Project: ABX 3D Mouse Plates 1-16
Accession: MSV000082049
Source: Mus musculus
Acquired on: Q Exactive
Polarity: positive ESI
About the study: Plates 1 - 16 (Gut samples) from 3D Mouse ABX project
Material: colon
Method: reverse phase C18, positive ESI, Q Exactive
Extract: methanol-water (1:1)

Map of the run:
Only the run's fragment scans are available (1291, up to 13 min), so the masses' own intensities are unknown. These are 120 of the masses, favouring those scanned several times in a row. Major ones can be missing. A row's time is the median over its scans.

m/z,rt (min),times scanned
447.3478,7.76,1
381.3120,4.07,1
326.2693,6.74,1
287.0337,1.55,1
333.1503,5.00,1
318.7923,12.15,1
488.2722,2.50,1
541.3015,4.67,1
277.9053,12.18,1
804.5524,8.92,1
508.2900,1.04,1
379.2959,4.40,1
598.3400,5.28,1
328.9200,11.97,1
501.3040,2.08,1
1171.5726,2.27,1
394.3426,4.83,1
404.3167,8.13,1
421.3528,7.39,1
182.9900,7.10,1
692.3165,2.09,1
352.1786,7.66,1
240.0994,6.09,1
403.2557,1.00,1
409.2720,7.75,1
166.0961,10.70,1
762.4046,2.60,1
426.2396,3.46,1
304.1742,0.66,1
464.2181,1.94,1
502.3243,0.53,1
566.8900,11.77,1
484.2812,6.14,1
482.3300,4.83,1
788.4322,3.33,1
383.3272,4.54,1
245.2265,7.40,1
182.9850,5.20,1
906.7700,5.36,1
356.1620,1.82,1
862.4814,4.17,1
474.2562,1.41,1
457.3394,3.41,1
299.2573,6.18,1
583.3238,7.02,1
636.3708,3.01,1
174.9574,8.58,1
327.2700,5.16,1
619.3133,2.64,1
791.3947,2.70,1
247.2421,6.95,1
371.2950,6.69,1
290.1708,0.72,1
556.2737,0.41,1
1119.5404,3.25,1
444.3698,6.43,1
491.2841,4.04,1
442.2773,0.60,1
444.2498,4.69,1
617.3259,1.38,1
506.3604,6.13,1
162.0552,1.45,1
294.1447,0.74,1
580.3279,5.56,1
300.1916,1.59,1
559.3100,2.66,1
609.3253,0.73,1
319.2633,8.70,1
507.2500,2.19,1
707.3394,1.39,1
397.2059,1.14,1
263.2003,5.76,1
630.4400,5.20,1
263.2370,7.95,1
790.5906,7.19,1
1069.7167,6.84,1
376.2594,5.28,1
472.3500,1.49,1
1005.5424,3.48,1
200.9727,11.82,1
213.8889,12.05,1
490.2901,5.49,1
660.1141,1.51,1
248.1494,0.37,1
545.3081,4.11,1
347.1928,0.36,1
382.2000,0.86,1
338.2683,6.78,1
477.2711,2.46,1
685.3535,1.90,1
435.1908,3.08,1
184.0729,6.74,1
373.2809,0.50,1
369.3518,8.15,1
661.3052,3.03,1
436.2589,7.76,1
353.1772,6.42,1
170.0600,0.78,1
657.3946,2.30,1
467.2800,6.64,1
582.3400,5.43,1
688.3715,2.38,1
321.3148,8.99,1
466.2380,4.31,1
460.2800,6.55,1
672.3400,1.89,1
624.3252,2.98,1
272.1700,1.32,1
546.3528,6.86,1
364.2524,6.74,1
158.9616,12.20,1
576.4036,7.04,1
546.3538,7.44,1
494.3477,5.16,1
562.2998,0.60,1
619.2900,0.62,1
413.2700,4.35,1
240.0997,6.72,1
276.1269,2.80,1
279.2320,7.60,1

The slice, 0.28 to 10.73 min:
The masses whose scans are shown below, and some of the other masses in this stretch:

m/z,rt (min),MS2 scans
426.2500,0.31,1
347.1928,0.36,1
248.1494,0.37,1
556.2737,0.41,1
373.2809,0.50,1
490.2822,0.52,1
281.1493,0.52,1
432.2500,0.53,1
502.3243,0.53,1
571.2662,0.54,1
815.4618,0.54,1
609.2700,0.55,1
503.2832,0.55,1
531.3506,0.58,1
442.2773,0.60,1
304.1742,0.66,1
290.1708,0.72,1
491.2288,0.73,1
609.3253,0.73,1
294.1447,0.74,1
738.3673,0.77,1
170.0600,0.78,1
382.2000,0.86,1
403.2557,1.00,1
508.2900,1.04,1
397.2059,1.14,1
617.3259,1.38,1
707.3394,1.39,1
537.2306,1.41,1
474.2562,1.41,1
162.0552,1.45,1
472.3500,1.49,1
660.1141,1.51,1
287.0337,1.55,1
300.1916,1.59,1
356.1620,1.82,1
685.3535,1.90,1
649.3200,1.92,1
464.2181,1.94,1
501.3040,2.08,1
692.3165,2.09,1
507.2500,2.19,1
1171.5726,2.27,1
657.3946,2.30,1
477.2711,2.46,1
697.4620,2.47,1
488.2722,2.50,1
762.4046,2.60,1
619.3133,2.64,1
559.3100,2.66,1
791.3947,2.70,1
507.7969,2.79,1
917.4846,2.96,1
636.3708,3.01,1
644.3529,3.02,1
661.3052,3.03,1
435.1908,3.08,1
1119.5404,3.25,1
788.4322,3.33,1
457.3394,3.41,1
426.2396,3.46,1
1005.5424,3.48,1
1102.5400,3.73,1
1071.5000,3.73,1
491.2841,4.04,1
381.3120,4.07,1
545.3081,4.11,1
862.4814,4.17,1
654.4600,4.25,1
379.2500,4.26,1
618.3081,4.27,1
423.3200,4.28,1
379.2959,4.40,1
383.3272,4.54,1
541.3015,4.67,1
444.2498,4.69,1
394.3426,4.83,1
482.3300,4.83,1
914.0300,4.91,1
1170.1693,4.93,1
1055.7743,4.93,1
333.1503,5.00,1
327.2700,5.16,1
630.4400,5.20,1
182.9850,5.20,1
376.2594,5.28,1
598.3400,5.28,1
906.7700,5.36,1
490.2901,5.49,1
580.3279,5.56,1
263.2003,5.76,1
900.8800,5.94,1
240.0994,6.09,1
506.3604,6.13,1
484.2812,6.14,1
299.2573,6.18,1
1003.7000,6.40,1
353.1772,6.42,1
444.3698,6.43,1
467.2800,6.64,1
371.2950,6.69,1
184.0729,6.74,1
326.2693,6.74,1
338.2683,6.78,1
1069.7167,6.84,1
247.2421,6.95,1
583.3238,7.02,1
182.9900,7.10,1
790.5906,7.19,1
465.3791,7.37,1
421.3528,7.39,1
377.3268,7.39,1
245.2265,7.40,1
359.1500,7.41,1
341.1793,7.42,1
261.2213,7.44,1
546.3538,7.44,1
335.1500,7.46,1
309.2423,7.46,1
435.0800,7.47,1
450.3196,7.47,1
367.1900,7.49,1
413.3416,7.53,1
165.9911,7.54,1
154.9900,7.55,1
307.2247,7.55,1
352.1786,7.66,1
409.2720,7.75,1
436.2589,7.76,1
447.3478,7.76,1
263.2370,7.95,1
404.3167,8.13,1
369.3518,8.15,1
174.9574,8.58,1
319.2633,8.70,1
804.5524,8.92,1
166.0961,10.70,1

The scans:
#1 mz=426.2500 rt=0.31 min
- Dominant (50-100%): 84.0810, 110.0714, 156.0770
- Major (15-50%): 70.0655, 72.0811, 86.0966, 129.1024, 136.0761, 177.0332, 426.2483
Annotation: Formula candidates: C23H32N5O3+ 0.67. If right, neutral C23H31N5O3, [M+H]+. Under C23H32N5O3+: assigned ions: 156.0770 C6H10N3O2+, 136.0761 C8H10NO+, 129.1024 C6H13N2O+, 110.0714 C5H8N3+, 86.0966 C5H12N+, 84.0810 C5H10N+, 72.0811 C4H10N+, 70.0655 C4H8N+.

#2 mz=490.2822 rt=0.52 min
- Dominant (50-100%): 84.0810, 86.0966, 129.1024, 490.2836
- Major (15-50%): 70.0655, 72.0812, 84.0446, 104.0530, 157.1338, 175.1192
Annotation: Best ion formula, uncertain: C20H40N7O5S+.
Peak assignments:
  490.2836 C20H40N7O5S+ (precursor)
  175.1192 C6H15N4O2+
  157.1338 C8H17N2O+
  129.1024 C6H13N2O+
  104.0530 C4H10NS+
  86.0966 C5H12N+
  84.0810 C5H10N+
  84.0446 C4H6NO+
  72.0812 C4H10N+
  70.0655 C4H8N+

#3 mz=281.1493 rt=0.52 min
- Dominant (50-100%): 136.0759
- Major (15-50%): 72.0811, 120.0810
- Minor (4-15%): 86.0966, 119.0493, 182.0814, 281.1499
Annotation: Tentatively Val-Tyr, CC(C)C(N)C(=O)NC(Cc1ccc(O)cc1)C(=O)O or a related isomer (C14H20N2O4, [M+H]+). Class: Carboxylic acids and derivatives.
Chance of each structure for C14H20N2O4 [M+H]+:
  Val-Tyr, CC(C)C(N)C(=O)NC(Cc1ccc(O)cc1)C(=O)O 22%
  Tyrosyl-Valine, CC(C)C(NC(=O)C(N)Cc1ccc(O)cc1)C(=O)O 5%
  not listed 73%
Peak assignments:
  281.1499 C14H21N2O4+ (precursor)
  182.0814 C9H12NO3+ (C5H9NO lost)
  136.0759 C8H10NO+
  120.0810 C8H10N+
  119.0493 C8H7O+
  86.0966 C5H12N+
  72.0811 C4H10N+

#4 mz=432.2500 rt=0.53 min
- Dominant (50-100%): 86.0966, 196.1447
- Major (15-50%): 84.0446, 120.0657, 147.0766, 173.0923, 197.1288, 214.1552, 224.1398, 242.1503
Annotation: Small ions: 173.0923 C7H13N2O3+, 147.0766 C5H11N2O3+, 120.0657 C4H10NO3+, 86.0966 C5H12N+, 84.0446 C4H6NO+. Formula candidates: C23H34N3O5+ 0.26.

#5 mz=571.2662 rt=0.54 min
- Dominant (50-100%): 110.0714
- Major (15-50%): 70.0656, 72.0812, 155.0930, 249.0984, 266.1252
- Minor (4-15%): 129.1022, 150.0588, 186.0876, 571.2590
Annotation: Likely CSCCC(NC(=O)C(NC(=O)CNC(=O)C(CCC(N)=O)NC(=O)C(N)Cc1cnc[nH]1)C(C)C)C(=O)O or a close isomer (C23H38N8O7S, [M+H]+).
Peak assignments:
  266.1252 C11H16N5O3+
  249.0984 C11H13N4O3+
  186.0876 C7H12N3O3+
  155.0930 C6H11N4O+
  150.0588 C5H12NO2S+
  129.1022 C6H13N2O+
  110.0714 C5H8N3+
  72.0812 C4H10N+
  70.0656 C4H8N+

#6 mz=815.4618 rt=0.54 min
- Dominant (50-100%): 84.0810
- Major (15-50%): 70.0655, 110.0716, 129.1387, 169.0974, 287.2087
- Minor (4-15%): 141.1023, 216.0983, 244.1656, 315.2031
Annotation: Small ions: 169.0974 C8H13N2O2+, 141.1023 C7H13N2O+, 129.1387 C7H17N2+, 110.0716 C5H8N3+, 84.0810 C5H10N+, 70.0655 C4H8N+.

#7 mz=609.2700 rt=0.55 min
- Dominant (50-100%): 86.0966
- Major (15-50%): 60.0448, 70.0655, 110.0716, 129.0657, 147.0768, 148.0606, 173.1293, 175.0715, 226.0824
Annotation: C23H41N6O13+; most likely C23H40N6O13 as [M+H]+. No structure assigned.
Chance of each structure for C23H40N6O13 [M+H]+:
  CC(C)CC(NC(=O)C(CO)NC(=O)C(CO)NC(=O)C(CO)NC(=O)C(N)CO)C(=O)NC(CCC(=O)O)C(=O)O (in silico) 16%
  not listed 84%
Peak assignments:
  226.0824 C9H12N3O4+
  175.0715 C6H11N2O4+
  173.1293 C8H17N2O2+
  148.0606 C5H10NO4+
  147.0768 C5H11N2O3+
  129.0657 C5H9N2O2+
  110.0716 C5H8N3+
  86.0966 C5H12N+
  70.0655 C4H8N+
  60.0448 C2H6NO+

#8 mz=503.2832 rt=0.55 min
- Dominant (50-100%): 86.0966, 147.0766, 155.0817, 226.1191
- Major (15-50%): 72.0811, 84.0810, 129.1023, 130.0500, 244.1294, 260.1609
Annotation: Best ion formula, uncertain: C21H39N6O8+. Another ion of the same compound would help confirm this.
Peak assignments:
  260.1609 C11H22N3O4+
  244.1294 C10H18N3O4+
  226.1191 C10H16N3O3+
  155.0817 C7H11N2O2+
  147.0766 C5H11N2O3+
  130.0500 C5H8NO3+
  129.1023 C6H13N2O+
  86.0966 C5H12N+
  84.0810 C5H10N+
  72.0811 C4H10N+

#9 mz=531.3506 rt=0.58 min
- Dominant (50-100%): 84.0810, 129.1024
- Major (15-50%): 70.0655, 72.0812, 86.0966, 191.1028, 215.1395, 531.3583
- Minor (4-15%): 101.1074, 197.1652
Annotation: C24H47N6O7+; most likely C24H46N6O7 as [M+H]+. No structure assigned. Class: Carboxylic acids and derivatives.
Peak assignments:
  215.1395 C10H19N2O3+
  197.1652 C11H21N2O+
  191.1028 C7H15N2O4+
  129.1024 C6H13N2O+
  101.1074 C5H13N2+
  86.0966 C5H12N+
  84.0810 C5H10N+
  72.0812 C4H10N+
  70.0655 C4H8N+

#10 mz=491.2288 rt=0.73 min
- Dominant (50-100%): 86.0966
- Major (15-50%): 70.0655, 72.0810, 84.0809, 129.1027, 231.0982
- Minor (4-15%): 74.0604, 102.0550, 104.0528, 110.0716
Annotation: C19H35N6O7S+; most likely C19H34N6O7S as [M+H]+. No structure assigned. This scan alone may not settle the call.
Chance of each structure for C19H34N6O7S [M+H]+:
  CSCCC(NC(=O)CNC(=O)C(N)C(C)C)C(=O)NCC(=O)NC(CCC(N)=O)C(=O)O 9%
  CSCCC(NC(=O)C(NC(=O)CN)C(C)C)C(=O)NCC(=O)NC(CCC(N)=O)C(=O)O (in silico) 5%
  not listed 86%
Peak assignments:
  129.1027 C6H13N2O+
  110.0716 C5H8N3+
  104.0528 C4H10NS+
  102.0550 C4H8NO2+
  86.0966 C5H12N+
  84.0809 C5H10N+
  74.0604 C3H8NO+
  72.0810 C4H10N+
  70.0655 C4H8N+

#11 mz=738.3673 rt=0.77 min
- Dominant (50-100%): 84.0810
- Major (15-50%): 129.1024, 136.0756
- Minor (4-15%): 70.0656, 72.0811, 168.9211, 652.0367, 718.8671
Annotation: Small ions: 129.1024 C6H13N2O+, 84.0810 C5H10N+, 72.0811 C4H10N+, 70.0656 C4H8N+.

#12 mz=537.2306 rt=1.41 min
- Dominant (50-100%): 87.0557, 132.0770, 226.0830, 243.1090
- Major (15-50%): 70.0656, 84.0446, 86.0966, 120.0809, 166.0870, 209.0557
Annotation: C23H33N6O9+; most likely C23H32N6O9 as [M+H]+. No structure assigned. This scan alone may not settle the call.
Peak assignments:
  243.1090 C9H15N4O4+
  226.0830 C9H12N3O4+
  209.0557 C9H9N2O4+
  166.0870 C9H12NO2+
  132.0770 C4H10N3O2+
  120.0809 C8H10N+
  87.0557 C3H7N2O+
  86.0966 C5H12N+
  84.0446 C4H6NO+
  70.0656 C4H8N+

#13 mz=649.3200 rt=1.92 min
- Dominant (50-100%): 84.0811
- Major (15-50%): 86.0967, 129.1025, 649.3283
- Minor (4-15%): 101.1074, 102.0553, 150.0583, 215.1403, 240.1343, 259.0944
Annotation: Small ions: 129.1025 C6H13N2O+, 102.0553 C4H8NO2+, 101.1074 C5H13N2+, 86.0967 C5H12N+, 84.0811 C5H10N+.

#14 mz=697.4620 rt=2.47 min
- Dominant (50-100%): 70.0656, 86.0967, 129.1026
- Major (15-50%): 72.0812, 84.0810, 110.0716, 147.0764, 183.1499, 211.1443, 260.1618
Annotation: Small ions: 147.0764 C5H11N2O3+, 129.1026 C6H13N2O+, 110.0716 C5H8N3+, 86.0967 C5H12N+, 84.0810 C5H10N+, 72.0812 C4H10N+, 70.0656 C4H8N+. Formula candidates: C37H65N2O10+ 0.15.

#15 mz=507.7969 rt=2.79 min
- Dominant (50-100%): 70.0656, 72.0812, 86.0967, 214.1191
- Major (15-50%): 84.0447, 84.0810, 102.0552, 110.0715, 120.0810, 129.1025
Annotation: Small ions: 129.1025 C6H13N2O+, 120.0810 C8H10N+, 110.0715 C5H8N3+, 102.0552 C4H8NO2+, 86.0967 C5H12N+, 84.0810 C5H10N+, 84.0447 C4H6NO+, 72.0812 C4H10N+, 70.0656 C4H8N+.

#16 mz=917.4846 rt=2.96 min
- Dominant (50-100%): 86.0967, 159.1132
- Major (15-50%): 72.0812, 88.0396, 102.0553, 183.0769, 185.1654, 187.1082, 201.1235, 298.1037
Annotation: Small ions: 159.1132 C7H15N2O2+, 102.0553 C4H8NO2+, 88.0396 C3H6NO2+, 86.0967 C5H12N+, 72.0812 C4H10N+.

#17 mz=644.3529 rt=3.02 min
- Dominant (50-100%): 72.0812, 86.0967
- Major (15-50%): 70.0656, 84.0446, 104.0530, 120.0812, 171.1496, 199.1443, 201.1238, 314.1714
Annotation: Small ions: 171.1496 C9H19N2O+, 120.0812 C8H10N+, 86.0967 C5H12N+, 84.0446 C4H6NO+, 72.0812 C4H10N+, 70.0656 C4H8N+.

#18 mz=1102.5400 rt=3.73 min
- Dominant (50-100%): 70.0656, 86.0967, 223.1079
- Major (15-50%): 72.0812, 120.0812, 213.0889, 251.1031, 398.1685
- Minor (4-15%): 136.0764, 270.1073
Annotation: Small ions: 136.0764 C8H10NO+, 120.0812 C8H10N+, 86.0967 C5H12N+, 72.0812 C4H10N+, 70.0656 C4H8N+.

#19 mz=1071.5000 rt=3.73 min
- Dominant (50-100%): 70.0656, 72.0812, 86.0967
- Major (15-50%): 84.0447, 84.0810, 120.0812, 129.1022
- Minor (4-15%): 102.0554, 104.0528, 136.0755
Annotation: Small ions: 120.0812 C8H10N+, 102.0554 C4H8NO2+, 86.0967 C5H12N+, 84.0810 C5H10N+, 84.0447 C4H6NO+, 72.0812 C4H10N+, 70.0656 C4H8N+.

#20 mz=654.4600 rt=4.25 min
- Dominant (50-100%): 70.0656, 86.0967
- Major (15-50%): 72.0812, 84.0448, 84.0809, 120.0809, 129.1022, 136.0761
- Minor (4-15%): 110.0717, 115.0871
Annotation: Small ions: 136.0761 C8H10NO+, 129.1022 C6H13N2O+, 120.0809 C8H10N+, 115.0871 C5H11N2O+, 86.0967 C5H12N+, 84.0809 C5H10N+, 84.0448 C4H6NO+, 72.0812 C4H10N+, 70.0656 C4H8N+.

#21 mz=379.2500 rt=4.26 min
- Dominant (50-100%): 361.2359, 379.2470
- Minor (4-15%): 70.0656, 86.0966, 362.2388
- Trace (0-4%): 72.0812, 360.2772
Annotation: Small ions: 86.0966 C5H12N+, 72.0812 C4H10N+, 70.0656 C4H8N+.

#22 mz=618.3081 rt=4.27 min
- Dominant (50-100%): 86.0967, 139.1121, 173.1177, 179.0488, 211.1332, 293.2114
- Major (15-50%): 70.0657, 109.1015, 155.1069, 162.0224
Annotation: C28H48N3O10S+; most likely C28H47N3O10S as [M+H]+. No structure assigned.
Chance of each structure for C28H47N3O10S [M+H]+:
  CCCCCC(O)C(C=CC(=O)CCCCCCCC(=O)O)SCC(NC(=O)CCC(N)C(=O)O)C(=O)NCC(=O)O (in silico) 14%
  not listed 86%
Peak assignments:
  293.2114 C18H29O3+
  211.1332 C12H19O3+
  173.1177 C9H17O3+
  162.0224 C5H8NO3S+
  155.1069 C9H15O2+
  139.1121 C9H15O+
  109.1015 C8H13+
  86.0967 C5H12N+
  70.0657 C4H8N+

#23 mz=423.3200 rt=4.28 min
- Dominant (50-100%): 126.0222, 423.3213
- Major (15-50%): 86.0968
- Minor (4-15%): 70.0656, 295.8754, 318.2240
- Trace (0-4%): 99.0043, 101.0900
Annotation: Best ion formula, uncertain: C22H44N2NaO4+. Another ion of the same compound would help confirm this.

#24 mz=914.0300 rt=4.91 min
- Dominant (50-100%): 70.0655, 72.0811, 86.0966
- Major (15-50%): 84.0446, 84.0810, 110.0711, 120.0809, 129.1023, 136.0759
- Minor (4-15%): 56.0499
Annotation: Small ions: 136.0759 C8H10NO+, 129.1023 C6H13N2O+, 120.0809 C8H10N+, 110.0711 C5H8N3+, 86.0966 C5H12N+, 84.0810 C5H10N+, 84.0446 C4H6NO+, 72.0811 C4H10N+, 70.0655 C4H8N+, 56.0499 C3H6N+.

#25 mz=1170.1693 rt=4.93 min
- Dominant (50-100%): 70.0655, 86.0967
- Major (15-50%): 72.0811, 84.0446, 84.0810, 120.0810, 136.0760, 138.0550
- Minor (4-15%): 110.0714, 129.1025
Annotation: Small ions: 138.0550 C7H8NO2+, 136.0760 C8H10NO+, 129.1025 C6H13N2O+, 120.0810 C8H10N+, 110.0714 C5H8N3+, 86.0967 C5H12N+, 84.0810 C5H10N+, 84.0446 C4H6NO+, 72.0811 C4H10N+, 70.0655 C4H8N+.

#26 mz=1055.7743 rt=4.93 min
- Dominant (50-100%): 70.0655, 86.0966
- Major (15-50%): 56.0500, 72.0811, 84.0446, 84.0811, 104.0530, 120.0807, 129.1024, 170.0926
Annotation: Small ions: 170.0926 C7H12N3O2+, 129.1024 C6H13N2O+, 120.0807 C8H10N+, 86.0966 C5H12N+, 84.0811 C5H10N+, 84.0446 C4H6NO+, 72.0811 C4H10N+, 70.0655 C4H8N+, 56.0500 C3H6N+.

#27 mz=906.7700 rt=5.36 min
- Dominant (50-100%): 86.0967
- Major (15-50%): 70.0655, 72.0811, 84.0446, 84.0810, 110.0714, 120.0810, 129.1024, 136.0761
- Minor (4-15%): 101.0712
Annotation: Small ions: 136.0761 C8H10NO+, 129.1024 C6H13N2O+, 120.0810 C8H10N+, 110.0714 C5H8N3+, 101.0712 C4H9N2O+, 86.0967 C5H12N+, 84.0810 C5H10N+, 84.0446 C4H6NO+, 72.0811 C4H10N+, 70.0655 C4H8N+.

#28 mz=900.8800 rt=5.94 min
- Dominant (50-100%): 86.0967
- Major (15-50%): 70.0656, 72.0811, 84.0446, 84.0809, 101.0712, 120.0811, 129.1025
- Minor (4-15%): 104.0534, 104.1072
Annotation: Small ions: 129.1025 C6H13N2O+, 120.0811 C8H10N+, 104.1072 C5H14NO+, 101.0712 C4H9N2O+, 86.0967 C5H12N+, 84.0809 C5H10N+, 84.0446 C4H6NO+, 72.0811 C4H10N+, 70.0656 C4H8N+.

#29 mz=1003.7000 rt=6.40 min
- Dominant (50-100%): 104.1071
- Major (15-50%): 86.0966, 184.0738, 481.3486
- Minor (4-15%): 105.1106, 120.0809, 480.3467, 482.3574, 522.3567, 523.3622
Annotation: Small ions: 120.0809 C8H10N+, 104.1071 C5H14NO+, 86.0966 C5H12N+.

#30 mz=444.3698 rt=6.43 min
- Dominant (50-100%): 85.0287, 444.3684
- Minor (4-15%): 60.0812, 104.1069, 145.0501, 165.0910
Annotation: Fragments are those of a acylcarnitine. Mass fits CAR 18:0;O, C25H49NO5, as [M+H]+.
Peak assignments:
  444.3684 C25H50NO5+ (precursor)
  165.0910 C10H13O2+
  145.0501 C6H9O4+
  104.1069 C5H14NO+
  85.0287 C4H5O2+
  60.0812 C3H10N+

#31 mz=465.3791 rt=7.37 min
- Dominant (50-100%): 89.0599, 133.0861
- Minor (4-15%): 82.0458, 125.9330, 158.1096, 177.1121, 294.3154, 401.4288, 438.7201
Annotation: C25H53O7+; most likely C25H52O7 as [M+H]+. No structure assigned. Class: Organooxygen compounds.
Chance of each structure for C25H52O7 [M+H]+:
  CCCCCCCCCCCCCOCCOCCOCCOCCOCCOCCO 51%
  CC(C)CCCCCCCCCCOCCOCCOCCOCCOCCOCCO 4%
  not listed 45%

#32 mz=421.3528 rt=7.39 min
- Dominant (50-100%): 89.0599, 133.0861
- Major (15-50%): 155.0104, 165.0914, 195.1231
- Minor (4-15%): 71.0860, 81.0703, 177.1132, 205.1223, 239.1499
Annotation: Best ion formula, uncertain: C23H49O6+. Class: Organooxygen compounds.
Chance of each structure for C23H48O6 [M+H]+:
  2-[2-[2-[2-(2-tridecoxyethoxy)ethoxy]ethoxy]ethoxy]ethanol, CCCCCCCCCCCCCOCCOCCOCCOCCOCCO 46%
  not listed 54%
Peak assignments:
  239.1499 C10H23O6+
  195.1231 C8H19O5+
  165.0914 C10H13O2+
  81.0703 C6H9+
  71.0860 C5H11+

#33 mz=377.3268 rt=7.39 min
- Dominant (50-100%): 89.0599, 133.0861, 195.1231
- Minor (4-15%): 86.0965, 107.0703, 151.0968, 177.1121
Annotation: Small ions: 151.0968 C6H15O4+, 133.0861 C6H13O3+, 107.0703 C4H11O3+, 89.0599 C4H9O2+, 86.0965 C5H12N+.

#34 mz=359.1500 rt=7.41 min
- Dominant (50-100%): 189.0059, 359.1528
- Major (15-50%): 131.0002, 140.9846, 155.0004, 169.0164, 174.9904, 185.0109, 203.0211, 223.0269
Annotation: Reads as metal adduct ion.

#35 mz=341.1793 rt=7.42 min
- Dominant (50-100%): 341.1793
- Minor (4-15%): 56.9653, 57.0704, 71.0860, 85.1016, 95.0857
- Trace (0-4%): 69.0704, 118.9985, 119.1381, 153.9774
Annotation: Small ions: 95.0857 C7H11+, 85.1016 C6H13+, 71.0860 C5H11+, 69.0704 C5H9+, 57.0704 C4H9+.

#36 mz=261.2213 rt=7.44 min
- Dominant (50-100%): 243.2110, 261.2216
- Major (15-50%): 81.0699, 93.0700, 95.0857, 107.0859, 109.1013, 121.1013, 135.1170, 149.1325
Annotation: A weak lead: FA 18:3, C18H30O2, [M+H-H2O]+.
Peak assignments:
  261.2216 C18H29O+ (precursor)
  243.2110 C18H27+ (H2O lost)
  149.1325 C11H17+
  135.1170 C10H15+
  121.1013 C9H13+
  109.1013 C8H13+
  107.0859 C8H11+
  95.0857 C7H11+
  93.0700 C7H9+
  81.0699 C6H9+

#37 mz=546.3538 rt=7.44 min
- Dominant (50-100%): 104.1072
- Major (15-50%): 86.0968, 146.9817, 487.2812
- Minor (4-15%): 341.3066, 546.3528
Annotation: C26H54NNaO7P+; most likely C26H54NO7P as [M+Na]+. No structure assigned. Class: Glycerophospholipids.
Peak assignments:
  546.3528 C26H54NNaO7P+ (precursor)
  487.2812 C23H45NaO7P+ (C3H9N lost)
  341.3066 C21H41O3+
  146.9817 C2H5NaO4P+
  104.1072 C5H14NO+
  86.0968 C5H12N+

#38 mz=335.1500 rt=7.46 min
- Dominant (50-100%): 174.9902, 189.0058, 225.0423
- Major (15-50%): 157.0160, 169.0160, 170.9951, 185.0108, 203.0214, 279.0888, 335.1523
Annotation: Reads as nickel adduct ion (NiC16H27N3O+).

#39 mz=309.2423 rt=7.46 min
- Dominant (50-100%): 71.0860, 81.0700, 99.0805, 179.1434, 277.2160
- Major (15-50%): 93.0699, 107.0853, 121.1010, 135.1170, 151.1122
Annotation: A weak lead: FA 18:3;O methyl ester, C19H32O3, [M+H]+.
Peak assignments:
  277.2160 C18H29O2+ (CH4O lost)
  179.1434 C12H19O+
  151.1122 C10H15O+
  135.1170 C10H15+
  121.1010 C9H13+
  107.0853 C8H11+
  99.0805 C6H11O+
  93.0699 C7H9+
  81.0700 C6H9+
  71.0860 C5H11+

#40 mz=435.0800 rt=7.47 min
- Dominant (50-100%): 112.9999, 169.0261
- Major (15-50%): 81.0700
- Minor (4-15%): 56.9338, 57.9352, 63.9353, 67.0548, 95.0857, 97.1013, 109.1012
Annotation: Small ions: 109.1012 C8H13+, 95.0857 C7H11+, 81.0700 C6H9+, 67.0548 C5H7+. Formula candidates: C20H16N2NaO8+ 0.46; C16H20ClN2O10+ 0.09.

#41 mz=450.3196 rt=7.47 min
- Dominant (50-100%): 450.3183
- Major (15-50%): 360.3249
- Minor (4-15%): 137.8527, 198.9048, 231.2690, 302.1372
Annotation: Best ion formula, uncertain: C24H45NNaO5+. This scan alone may not settle the call.
Peak assignments:
  450.3183 C24H45NNaO5+ (precursor)
  360.3249 C22H43NNaO+ (C2H2O4 lost)

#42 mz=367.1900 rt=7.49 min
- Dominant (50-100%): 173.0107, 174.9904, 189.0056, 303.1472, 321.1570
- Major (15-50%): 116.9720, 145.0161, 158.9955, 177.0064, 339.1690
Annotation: No annotation.

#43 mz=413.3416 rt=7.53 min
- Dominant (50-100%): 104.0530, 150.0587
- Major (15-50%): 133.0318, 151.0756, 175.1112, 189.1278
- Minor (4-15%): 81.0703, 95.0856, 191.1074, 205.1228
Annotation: Best ion formula, uncertain: C28H45O2+. This scan alone may not settle the call. Much of the strong signal is not assigned to this ion.

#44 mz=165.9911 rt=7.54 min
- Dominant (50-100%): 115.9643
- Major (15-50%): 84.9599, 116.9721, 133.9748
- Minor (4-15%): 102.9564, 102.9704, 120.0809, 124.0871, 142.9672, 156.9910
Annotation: Reads as inorganic or metal-containing ion.

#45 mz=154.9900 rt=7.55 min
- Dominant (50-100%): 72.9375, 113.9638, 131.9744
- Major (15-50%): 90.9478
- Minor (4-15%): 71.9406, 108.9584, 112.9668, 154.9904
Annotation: Reads as inorganic or metal-containing ion.

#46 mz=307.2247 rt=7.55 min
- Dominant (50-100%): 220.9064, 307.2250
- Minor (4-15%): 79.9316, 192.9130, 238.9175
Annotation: Best ion formula, uncertain: C17H32NaO3+. Another ion of the same compound would help confirm this.

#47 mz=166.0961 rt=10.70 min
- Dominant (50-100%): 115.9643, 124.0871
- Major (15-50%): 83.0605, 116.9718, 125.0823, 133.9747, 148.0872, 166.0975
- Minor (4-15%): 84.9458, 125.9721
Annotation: Small ions: 148.0872 C8H10N3+, 125.0823 C5H9N4+, 124.0871 C6H10N3+, 83.0605 C4H7N2+.

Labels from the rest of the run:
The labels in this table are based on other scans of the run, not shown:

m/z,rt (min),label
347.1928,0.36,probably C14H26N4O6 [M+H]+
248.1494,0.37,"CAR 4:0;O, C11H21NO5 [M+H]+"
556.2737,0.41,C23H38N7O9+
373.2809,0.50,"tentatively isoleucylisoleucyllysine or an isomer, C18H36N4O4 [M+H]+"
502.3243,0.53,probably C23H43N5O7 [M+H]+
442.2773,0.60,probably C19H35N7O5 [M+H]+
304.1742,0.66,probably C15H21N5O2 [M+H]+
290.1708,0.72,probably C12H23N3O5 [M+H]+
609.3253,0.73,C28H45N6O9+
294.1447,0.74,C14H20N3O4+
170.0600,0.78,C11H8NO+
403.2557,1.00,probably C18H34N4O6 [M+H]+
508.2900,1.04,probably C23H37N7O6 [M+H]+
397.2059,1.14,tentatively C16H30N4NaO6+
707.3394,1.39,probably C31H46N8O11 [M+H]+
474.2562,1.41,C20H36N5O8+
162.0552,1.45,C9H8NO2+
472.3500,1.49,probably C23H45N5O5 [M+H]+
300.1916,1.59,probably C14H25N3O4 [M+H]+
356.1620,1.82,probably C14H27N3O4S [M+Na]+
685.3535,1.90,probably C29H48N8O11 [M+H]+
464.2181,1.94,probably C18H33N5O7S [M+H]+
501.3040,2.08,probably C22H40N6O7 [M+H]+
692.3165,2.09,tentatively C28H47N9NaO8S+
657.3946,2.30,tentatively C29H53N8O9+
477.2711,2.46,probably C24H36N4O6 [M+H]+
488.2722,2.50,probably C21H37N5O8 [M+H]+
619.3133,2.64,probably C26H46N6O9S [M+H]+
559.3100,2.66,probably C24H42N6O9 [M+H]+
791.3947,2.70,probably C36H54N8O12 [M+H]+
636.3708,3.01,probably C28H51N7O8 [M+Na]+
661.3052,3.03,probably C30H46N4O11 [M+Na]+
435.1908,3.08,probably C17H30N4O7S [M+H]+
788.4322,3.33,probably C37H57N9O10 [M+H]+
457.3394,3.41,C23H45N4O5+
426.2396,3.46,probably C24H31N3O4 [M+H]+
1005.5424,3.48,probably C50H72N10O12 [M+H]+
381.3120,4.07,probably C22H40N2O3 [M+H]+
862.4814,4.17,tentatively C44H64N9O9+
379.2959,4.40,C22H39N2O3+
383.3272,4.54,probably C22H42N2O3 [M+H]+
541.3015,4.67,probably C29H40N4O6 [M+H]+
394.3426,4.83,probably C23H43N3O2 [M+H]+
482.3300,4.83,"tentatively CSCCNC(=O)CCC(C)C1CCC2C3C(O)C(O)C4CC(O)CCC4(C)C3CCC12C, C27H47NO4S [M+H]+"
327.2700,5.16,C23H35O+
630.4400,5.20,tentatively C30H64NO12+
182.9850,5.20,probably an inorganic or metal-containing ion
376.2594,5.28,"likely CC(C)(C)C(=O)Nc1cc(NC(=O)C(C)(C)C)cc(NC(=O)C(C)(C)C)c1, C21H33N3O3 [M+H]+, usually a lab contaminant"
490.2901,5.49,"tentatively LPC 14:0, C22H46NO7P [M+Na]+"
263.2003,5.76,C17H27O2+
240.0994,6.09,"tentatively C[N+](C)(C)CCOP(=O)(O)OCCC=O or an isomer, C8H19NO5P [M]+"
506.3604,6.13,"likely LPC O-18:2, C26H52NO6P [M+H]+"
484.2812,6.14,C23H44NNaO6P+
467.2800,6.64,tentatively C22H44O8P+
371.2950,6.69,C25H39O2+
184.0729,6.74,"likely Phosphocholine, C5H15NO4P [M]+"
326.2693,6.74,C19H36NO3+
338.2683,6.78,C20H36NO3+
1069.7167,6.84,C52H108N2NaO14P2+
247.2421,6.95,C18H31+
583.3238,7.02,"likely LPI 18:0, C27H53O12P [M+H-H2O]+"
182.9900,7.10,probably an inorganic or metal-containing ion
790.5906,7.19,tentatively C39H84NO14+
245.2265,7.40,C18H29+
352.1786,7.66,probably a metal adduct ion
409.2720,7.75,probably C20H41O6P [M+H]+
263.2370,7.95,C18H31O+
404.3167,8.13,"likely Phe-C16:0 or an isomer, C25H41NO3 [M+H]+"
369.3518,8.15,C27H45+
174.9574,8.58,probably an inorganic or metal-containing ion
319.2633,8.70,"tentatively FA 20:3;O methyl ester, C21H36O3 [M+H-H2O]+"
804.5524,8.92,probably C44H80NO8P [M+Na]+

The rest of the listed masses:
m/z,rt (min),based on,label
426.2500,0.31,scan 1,unknown
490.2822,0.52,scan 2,tentatively C20H40N7O5S+
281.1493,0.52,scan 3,"tentatively Val-Tyr or an isomer, C14H20N2O4 [M+H]+"
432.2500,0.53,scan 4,unknown
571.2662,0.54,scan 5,"likely CSCCC(NC(=O)C(NC(=O)CNC(=O)C(CCC(N)=O)NC(=O)C(N)Cc1cnc[nH]1)C(C)C)C(=O)O or an isomer, C23H38N8O7S [M+H]+"
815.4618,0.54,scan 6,unknown
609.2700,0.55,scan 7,probably C23H40N6O13 [M+H]+
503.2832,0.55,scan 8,tentatively C21H39N6O8+
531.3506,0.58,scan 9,probably C24H46N6O7 [M+H]+
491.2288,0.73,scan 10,probably C19H34N6O7S [M+H]+
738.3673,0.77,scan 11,unknown
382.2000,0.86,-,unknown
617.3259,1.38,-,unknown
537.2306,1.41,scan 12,probably C23H32N6O9 [M+H]+
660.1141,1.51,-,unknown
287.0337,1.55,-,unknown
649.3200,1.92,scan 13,unknown
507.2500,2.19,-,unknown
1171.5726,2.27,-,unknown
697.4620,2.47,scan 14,unknown
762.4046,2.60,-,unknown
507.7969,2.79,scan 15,unknown
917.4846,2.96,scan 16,unknown
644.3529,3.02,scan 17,unknown
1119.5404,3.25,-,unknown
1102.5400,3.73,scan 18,unknown
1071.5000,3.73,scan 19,unknown
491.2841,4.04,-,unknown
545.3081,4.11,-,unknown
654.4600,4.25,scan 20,unknown
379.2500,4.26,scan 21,unknown
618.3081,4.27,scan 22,probably C28H47N3O10S [M+H]+
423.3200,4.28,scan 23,tentatively C22H44N2NaO4+
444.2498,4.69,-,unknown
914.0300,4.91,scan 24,unknown
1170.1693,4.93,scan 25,unknown
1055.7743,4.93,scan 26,unknown
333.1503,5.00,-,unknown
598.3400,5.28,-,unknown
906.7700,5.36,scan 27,unknown
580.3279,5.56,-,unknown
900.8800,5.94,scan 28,unknown
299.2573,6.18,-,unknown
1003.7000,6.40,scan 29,unknown
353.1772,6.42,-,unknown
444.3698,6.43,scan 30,"CAR 18:0;O, C25H49NO5 [M+H]+"
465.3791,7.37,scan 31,probably C25H52O7 [M+H]+
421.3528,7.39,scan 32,tentatively C23H49O6+
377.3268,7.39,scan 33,unknown
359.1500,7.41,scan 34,probably a metal adduct ion
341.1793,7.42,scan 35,unknown
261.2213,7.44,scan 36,"tentatively FA 18:3, C18H30O2 [M+H-H2O]+"
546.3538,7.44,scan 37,probably C26H54NO7P [M+Na]+
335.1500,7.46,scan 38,probably a nickel adduct ion
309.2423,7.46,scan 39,"tentatively FA 18:3;O methyl ester, C19H32O3 [M+H]+"
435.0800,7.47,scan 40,unknown
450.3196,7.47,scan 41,tentatively C24H45NNaO5+
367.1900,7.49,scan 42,unknown
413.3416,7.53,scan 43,tentatively C28H45O2+ (the spectrum may be mixed)
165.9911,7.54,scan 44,probably an inorganic or metal-containing ion
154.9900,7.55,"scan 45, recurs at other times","probably an inorganic or metal-containing ion (perhaps background, or a peak's tail)"
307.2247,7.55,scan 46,tentatively C17H32NaO3+
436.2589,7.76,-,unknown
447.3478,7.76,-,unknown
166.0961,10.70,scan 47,unknown